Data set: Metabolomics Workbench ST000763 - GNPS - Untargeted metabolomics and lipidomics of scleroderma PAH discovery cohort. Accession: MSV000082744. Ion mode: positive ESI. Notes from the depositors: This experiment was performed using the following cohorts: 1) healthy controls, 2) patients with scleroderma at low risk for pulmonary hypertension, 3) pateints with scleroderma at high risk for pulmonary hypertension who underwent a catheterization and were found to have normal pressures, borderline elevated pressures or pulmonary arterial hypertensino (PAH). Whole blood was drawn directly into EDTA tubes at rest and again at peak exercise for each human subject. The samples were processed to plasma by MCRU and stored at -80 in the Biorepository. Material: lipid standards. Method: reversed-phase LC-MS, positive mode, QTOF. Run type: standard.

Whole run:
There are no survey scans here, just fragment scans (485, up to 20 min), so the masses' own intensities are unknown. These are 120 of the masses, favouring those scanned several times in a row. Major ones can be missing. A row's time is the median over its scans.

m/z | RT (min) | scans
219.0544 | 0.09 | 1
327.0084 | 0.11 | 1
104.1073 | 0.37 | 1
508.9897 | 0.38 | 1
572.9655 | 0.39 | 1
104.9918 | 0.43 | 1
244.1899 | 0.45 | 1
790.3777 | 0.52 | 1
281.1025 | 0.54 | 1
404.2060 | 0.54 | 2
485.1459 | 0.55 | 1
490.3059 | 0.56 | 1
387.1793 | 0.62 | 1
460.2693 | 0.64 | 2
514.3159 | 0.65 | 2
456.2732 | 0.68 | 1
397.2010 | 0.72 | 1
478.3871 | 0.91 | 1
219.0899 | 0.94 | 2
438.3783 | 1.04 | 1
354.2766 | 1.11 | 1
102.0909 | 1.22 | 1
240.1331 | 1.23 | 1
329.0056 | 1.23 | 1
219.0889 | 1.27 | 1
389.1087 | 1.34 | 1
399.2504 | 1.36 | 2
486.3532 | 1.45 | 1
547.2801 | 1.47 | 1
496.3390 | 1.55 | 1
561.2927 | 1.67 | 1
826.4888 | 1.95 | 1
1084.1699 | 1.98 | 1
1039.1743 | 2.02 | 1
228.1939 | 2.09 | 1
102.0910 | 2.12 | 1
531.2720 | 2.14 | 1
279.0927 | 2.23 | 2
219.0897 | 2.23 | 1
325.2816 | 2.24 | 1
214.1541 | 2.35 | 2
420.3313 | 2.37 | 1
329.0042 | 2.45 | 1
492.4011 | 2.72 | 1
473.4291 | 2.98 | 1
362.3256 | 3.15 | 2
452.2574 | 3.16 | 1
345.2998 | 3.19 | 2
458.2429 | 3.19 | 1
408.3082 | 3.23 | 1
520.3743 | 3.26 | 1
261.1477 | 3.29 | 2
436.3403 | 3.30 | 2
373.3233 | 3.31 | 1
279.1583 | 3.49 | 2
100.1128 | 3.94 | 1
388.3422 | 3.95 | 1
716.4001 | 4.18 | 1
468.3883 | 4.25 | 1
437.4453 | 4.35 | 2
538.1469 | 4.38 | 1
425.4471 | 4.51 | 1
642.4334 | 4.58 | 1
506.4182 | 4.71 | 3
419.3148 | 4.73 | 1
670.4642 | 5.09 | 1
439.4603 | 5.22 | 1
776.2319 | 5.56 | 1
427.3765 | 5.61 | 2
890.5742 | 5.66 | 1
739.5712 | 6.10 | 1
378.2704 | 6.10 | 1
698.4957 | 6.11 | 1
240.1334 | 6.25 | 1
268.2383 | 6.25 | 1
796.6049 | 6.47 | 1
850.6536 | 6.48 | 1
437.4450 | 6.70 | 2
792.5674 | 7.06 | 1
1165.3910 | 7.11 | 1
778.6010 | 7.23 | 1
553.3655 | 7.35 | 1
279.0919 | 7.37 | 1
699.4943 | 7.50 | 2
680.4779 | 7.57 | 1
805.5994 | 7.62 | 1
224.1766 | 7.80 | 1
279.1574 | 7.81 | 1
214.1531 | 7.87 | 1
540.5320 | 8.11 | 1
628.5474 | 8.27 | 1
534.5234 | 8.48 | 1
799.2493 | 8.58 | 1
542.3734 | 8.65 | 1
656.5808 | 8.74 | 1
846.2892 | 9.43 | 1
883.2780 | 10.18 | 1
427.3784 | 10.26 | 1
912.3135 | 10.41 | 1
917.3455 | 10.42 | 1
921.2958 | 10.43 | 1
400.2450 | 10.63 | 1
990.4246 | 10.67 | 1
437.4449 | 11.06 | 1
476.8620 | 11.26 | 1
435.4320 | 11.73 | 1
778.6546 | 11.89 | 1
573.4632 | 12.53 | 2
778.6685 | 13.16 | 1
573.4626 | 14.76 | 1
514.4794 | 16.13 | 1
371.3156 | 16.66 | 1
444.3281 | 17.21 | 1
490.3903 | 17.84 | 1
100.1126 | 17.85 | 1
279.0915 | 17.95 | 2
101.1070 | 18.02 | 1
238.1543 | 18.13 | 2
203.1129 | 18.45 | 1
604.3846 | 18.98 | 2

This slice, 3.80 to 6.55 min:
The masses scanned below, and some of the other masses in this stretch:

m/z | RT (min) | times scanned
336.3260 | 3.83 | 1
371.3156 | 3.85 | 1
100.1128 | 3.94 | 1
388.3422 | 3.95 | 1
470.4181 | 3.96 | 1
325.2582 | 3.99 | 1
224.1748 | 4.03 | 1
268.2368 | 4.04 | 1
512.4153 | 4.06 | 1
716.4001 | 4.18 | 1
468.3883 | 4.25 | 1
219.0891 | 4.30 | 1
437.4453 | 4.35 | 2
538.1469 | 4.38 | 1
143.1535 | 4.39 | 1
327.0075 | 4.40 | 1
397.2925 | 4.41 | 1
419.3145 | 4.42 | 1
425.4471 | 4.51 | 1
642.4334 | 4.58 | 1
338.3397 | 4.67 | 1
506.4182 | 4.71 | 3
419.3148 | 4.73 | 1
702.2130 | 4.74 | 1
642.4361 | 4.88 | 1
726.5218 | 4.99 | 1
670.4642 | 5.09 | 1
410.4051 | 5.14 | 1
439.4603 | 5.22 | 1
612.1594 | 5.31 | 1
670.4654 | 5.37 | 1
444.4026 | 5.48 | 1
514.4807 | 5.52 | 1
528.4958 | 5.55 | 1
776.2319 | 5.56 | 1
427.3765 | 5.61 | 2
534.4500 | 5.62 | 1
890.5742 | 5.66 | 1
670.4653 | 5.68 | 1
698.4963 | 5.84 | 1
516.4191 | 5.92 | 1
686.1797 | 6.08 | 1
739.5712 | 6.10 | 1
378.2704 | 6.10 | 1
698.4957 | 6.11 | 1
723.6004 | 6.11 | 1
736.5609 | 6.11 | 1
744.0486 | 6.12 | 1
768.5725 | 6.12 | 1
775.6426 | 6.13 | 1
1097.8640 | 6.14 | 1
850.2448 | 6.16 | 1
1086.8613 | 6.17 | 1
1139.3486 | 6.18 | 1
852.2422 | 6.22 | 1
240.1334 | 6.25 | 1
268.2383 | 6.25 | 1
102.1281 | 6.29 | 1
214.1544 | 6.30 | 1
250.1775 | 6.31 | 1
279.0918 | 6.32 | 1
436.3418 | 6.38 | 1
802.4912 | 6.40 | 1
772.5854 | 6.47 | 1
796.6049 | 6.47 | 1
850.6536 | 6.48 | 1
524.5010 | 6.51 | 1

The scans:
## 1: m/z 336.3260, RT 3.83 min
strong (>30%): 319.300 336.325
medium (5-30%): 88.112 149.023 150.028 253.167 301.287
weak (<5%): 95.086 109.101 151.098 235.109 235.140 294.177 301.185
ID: Ion formula probably C22H42NO+.
Annotated peaks: 88.112 = C5H14N+; 95.086 = C7H11+; 109.101 = C8H13+; 319.300 = C22H39O+ (loss of NH3); 336.325 = C22H42NO+ precursor

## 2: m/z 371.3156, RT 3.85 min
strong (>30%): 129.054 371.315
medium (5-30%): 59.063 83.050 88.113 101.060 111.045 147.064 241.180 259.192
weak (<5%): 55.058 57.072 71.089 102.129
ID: Tentative: Di(2-ethylhexyl) adipate (C22H42O4, [M+H]+), CCCCC(CC)COC(=O)CCCCC(=O)OCC(CC)CCCC, or a close isomer.
Annotated peaks: 83.050 = C5H7O+; 101.060 = C5H9O2+; 111.045 = C6H7O2+; 129.054 = C6H9O3+; 147.064 = C6H11O4+; 241.180 = C14H25O3+; 259.192 = C14H27O4+; 371.315 = C22H43O4+ precursor

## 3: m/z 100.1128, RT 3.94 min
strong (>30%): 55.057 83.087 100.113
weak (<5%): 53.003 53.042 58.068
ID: The ion is C6H14N+.

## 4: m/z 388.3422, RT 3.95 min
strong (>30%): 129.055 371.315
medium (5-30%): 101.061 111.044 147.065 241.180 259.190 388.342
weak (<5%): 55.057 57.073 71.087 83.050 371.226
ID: The ion is C22H46NO4+.
Annotated peaks: 111.044 = C6H7O2+; 129.055 = C6H9O3+; 147.065 = C6H11O4+; 259.190 = C14H27O4+; 371.315 = C22H43O4+ (loss of NH3); 388.342 = C22H46NO4+ precursor

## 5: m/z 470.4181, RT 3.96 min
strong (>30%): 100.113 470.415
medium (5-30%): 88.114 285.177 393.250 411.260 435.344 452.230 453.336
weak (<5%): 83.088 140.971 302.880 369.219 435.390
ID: By mass alone: 100.113 C6H14N+.

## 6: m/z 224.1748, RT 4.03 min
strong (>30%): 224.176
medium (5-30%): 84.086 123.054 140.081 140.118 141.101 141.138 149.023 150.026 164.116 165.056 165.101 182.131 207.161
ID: Losses from the precursor: C3H9N to 165.101.

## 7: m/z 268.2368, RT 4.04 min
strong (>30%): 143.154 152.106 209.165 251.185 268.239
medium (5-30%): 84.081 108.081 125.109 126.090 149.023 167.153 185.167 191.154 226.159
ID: By mass alone: 167.153 C10H19N2+, 143.154 C8H19N2+, 108.081 C7H10N+.

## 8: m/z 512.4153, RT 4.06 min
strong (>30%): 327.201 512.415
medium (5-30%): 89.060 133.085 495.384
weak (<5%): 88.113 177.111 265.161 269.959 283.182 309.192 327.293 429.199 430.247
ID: Ion formula probably C26H58NO8+. This scan alone may not settle the call.
Annotated peaks: 89.060 = C4H9O2+; 177.111 = C8H17O4+; 327.201 = C14H31O8+; 512.415 = C26H58NO8+ precursor
Possible structures for C26H54O8 [M+NH4]+ (probability): Dodecylheptaglycol, CCCCCCCCCCCCOCCOCCOCCOCCOCCOCCOCCO 11%; CCCCCCCCCCC(C)OCCOCCOCCOCCOCCOCCOCCO (in silico) 3%; none of these 86%

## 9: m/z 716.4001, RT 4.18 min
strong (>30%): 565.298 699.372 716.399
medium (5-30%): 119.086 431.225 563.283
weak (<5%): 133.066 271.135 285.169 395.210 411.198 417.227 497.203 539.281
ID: Losses from the precursor: NH3 to 699.372. By mass alone: 119.086 C9H11+.

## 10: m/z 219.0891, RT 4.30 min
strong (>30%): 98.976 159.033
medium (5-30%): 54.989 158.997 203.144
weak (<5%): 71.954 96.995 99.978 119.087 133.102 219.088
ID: Reads as metal adduct ion.

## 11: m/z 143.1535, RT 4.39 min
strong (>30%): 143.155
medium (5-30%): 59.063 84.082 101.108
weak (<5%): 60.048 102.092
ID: C8H19N2+; most likely C8H18N2 as [M+H]+. No structure assigned.

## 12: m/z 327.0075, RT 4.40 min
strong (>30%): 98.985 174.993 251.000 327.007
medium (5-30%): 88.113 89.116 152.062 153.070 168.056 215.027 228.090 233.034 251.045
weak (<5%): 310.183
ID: C9H19Cl3O4P+; most likely C9H18Cl3O4P as [M+H]+. No structure assigned.

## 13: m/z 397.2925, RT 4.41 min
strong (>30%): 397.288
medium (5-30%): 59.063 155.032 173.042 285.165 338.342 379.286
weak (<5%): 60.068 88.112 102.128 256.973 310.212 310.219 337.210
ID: By mass alone: 102.128 C6H16N+, 88.112 C5H14N+.

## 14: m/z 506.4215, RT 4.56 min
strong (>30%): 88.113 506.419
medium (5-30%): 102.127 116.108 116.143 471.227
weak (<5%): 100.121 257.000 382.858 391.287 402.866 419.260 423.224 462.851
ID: By mass alone: 116.143 C7H18N+, 116.108 C6H14NO+, 102.127 C6H16N+.

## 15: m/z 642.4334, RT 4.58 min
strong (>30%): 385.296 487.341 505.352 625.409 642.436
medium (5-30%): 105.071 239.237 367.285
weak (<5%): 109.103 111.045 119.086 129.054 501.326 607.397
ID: Tentative formulas, best first: C38H60NO7+, score 0.36. Losses from the precursor: NH3 to 625.409. By mass alone: 105.071 C8H9+.

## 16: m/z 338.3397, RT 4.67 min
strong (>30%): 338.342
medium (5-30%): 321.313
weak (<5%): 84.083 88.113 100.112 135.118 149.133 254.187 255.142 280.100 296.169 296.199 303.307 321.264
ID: Losses from the precursor: NH3 to 321.313. By mass alone: 135.118 C10H15+, 100.112 C6H14N+, 88.113 C5H14N+.

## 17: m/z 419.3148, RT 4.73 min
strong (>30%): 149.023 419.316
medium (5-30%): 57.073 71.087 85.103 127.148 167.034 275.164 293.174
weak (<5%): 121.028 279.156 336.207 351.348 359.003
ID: Likely Diisononyl phthalate, CC(C)CCCCCCOC(=O)c1ccccc1C(=O)OCCCCCCC(C)C or a close isomer (C26H42O4, [M+H]+).
Annotated peaks: 127.148 = C9H19+; 149.023 = C8H5O3+; 167.034 = C8H7O4+; 275.164 = C17H23O3+; 293.174 = C17H25O4+; 419.316 = C26H43O4+ precursor

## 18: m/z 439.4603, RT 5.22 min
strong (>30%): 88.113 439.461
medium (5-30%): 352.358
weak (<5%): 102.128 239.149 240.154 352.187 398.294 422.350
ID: The ion is C28H59N2O+. This scan alone may not settle the call.
Annotated peaks: 88.113 = C5H14N+; 352.358 = C23H46NO+ (loss of C5H13N); 439.461 = C28H59N2O+ precursor

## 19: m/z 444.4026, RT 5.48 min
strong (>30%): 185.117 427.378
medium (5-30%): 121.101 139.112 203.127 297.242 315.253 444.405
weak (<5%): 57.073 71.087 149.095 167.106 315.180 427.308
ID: C26H54NO4+; most likely C26H50O4 as [M+NH4]+. No structure assigned. Class: Fatty Acyls.
Annotated peaks: 121.101 = C9H13+; 139.112 = C9H15O+; 185.117 = C10H17O3+; 203.127 = C10H19O4+; 315.253 = C18H35O4+; 427.378 = C26H51O4+ (loss of NH3); 444.405 = C26H54NO4+ precursor

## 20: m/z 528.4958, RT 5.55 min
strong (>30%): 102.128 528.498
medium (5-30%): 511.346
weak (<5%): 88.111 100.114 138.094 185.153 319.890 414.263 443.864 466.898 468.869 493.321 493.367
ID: Tentative formulas, best first: C32H66NO4+, score 0.16. By mass alone: 102.128 C6H16N+.

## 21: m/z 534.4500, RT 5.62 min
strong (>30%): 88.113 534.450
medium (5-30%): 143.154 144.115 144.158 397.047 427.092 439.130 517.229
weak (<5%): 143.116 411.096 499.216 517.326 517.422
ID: Ion formula probably C33H60NO4+. This scan alone may not settle the call.

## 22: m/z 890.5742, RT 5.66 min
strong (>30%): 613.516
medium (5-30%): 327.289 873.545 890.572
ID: C46H85NO13P+; most likely C46H81O13P as [M+NH4]+. No structure assigned.
Annotated peaks: 327.289 = C20H39O3+; 613.516 = C40H69O4+; 873.545 = C46H82O13P+ (loss of NH3); 890.572 = C46H85NO13P+ precursor

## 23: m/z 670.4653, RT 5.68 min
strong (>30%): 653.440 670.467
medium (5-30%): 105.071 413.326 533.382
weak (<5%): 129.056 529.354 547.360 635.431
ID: [M+NH4]+ of C40H60O7; a weak lead is CCCCCCCCCCCCCCCCCC(=O)OCC(O)C1OC(c2ccc(C)cc2)OC2COC(c3ccc(C)cc3)OC21 or something close to it.
Annotated peaks: 105.071 = C8H9+; 413.326 = C24H45O5+; 533.382 = C32H53O6+; 653.440 = C40H61O7+ (loss of NH3); 670.467 = C40H64NO7+ precursor

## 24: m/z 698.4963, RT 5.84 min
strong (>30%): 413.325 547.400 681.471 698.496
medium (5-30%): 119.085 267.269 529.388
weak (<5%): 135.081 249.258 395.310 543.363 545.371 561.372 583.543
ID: Ion formula probably C42H68NO7+.
Annotated peaks: 119.085 = C9H11+; 267.269 = C18H35O+; 413.325 = C24H45O5+; 529.388 = C33H53O5+; 547.400 = C33H55O6+; 681.471 = C42H65O7+ (loss of NH3); 698.496 = C42H68NO7+ precursor
Possible structures for C42H64O7 [M+NH4]+ (probability): CCCCCCCCCCCCCCCCCC(=O)OCC(O)C1OC(c2ccc(C)c(C)c2)OC2COC(c3ccc(C)c(C)c3)OC21 23%; none of these 77%

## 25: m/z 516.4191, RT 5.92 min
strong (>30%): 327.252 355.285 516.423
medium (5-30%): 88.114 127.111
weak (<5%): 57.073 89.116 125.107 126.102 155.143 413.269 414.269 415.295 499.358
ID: Tentative formulas, best first: C29H59NO4P+, score 0.11.

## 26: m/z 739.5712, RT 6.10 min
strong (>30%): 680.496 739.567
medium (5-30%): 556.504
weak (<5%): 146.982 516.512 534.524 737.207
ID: C40H81N2NaO6P+; most likely C40H81N2O6P as [M+Na]+. No structure assigned.
Annotated peaks: 556.504 = C35H67NNaO2+; 680.496 = C37H72NNaO6P+ (loss of C3H9N); 739.567 = C40H81N2NaO6P+ precursor

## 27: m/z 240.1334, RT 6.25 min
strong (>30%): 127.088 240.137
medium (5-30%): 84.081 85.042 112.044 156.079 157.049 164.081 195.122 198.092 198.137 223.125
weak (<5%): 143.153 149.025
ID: By mass alone: 84.081 C5H10N+.

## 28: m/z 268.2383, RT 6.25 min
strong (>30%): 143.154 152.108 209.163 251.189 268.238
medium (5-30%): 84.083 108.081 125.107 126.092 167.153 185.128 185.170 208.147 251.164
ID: By mass alone: 143.154 C8H19N2+, 126.092 C7H12NO+, 125.107 C7H13N2+, 108.081 C7H10N+.

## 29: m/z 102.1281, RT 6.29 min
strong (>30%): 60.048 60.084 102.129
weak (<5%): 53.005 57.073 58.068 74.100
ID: Ion formula probably C6H16N+.

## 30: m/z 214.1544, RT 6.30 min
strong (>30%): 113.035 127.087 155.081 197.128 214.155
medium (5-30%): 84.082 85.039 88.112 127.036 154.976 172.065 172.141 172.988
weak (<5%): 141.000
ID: Ion formula probably C10H20N3O2+.
Annotated peaks: 84.082 = C5H10N+; 85.039 = C3H5N2O+; 88.112 = C5H14N+; 113.035 = C4H5N2O2+; 127.087 = C6H11N2O+ (loss of C4H9NO); 155.081 = C7H11N2O2+ (loss of C3H9N); 197.128 = C10H17N2O2+ (loss of NH3); 214.155 = C10H20N3O2+ precursor

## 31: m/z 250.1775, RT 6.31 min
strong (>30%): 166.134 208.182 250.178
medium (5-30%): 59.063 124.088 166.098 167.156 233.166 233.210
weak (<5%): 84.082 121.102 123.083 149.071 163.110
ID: By mass alone: 84.082 C5H10N+.

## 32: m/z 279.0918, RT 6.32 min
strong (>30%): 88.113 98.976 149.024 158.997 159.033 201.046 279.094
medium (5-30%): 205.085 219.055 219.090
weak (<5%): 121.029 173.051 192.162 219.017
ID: Reads as metal adduct ion.

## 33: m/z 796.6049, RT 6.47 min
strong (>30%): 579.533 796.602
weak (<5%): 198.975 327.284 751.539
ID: Ion formula probably C46H85NO7P+. The selected precursor is its M+2 isotope peak.

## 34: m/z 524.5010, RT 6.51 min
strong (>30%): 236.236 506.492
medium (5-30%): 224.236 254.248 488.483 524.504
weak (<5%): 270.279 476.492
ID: Ion formula probably C33H66NO3+. This scan alone may not settle the call.
Annotated peaks: 224.236 = C15H30N+; 236.236 = C16H30N+; 254.248 = C16H32NO+; 488.483 = C33H62NO+ (loss of 2 H2O); 506.492 = C33H64NO2+ (loss of H2O); 524.504 = C33H66NO3+ precursor

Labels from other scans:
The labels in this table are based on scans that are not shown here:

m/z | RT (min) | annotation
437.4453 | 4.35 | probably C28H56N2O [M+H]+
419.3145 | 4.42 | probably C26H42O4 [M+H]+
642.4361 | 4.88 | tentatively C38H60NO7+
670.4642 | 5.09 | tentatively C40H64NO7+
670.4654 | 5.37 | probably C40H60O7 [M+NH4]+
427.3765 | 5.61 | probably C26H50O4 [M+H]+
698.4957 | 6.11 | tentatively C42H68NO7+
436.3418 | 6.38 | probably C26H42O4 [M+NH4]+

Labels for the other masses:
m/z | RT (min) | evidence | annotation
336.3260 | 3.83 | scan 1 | tentatively C22H42NO+
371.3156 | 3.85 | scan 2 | tentatively Di(2-ethylhexyl) adipate or an isomer, C22H42O4 [M+H]+, usually a lab contaminant
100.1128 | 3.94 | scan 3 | probably C6H14N+
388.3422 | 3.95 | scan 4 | C22H46NO4+
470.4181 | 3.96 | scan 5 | not assigned
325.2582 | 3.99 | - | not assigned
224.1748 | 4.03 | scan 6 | not assigned
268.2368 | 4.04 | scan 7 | not assigned
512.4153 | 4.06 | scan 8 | tentatively C26H58NO8+
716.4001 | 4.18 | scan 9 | not assigned
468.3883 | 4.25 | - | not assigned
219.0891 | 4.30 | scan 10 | probably a metal adduct ion
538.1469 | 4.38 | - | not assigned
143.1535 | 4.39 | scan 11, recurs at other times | probably C8H18N2 [M+H]+ (perhaps background, or a peak's tail)
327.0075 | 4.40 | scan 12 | probably C9H18Cl3O4P [M+H]+
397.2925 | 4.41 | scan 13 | not assigned
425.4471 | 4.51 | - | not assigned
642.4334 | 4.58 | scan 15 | not assigned
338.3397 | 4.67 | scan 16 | not assigned
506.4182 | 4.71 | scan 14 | not assigned
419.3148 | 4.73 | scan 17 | likely Diisononyl phthalate or an isomer, C26H42O4 [M+H]+, usually a lab contaminant
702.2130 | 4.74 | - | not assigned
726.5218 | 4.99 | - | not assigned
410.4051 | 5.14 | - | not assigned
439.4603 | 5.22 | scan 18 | probably C28H59N2O+
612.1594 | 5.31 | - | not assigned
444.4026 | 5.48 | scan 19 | probably C26H50O4 [M+NH4]+
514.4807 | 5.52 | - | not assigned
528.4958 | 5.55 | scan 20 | not assigned
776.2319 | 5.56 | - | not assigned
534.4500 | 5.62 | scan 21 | tentatively C33H60NO4+
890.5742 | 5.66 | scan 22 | probably C46H81O13P [M+NH4]+
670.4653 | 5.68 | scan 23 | tentatively CCCCCCCCCCCCCCCCCC(=O)OCC(O)C1OC(c2ccc(C)cc2)OC2COC(c3ccc(C)cc3)OC21 or an isomer, C40H60O7 [M+NH4]+, usually a lab contaminant
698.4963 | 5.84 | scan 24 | tentatively C42H68NO7+
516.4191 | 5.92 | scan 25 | not assigned
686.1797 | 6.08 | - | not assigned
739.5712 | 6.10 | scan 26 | probably C40H81N2O6P [M+Na]+
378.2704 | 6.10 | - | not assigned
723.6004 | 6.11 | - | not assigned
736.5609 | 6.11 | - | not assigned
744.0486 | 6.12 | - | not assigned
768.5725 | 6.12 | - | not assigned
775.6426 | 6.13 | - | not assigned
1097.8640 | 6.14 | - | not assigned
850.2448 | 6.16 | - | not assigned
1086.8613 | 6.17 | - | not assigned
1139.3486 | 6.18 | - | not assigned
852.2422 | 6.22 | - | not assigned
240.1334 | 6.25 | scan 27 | not assigned
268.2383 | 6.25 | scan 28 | not assigned
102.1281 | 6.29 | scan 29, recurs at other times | tentatively C6H16N+ (perhaps background, or a peak's tail)
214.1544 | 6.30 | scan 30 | tentatively C10H20N3O2+
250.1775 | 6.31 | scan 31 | not assigned
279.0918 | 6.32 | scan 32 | probably a metal adduct ion
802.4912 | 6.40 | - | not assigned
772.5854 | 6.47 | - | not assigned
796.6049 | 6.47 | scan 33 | perhaps an isotope peak of C46H85NO7P+
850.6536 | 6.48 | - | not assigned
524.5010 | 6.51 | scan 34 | tentatively C33H66NO3+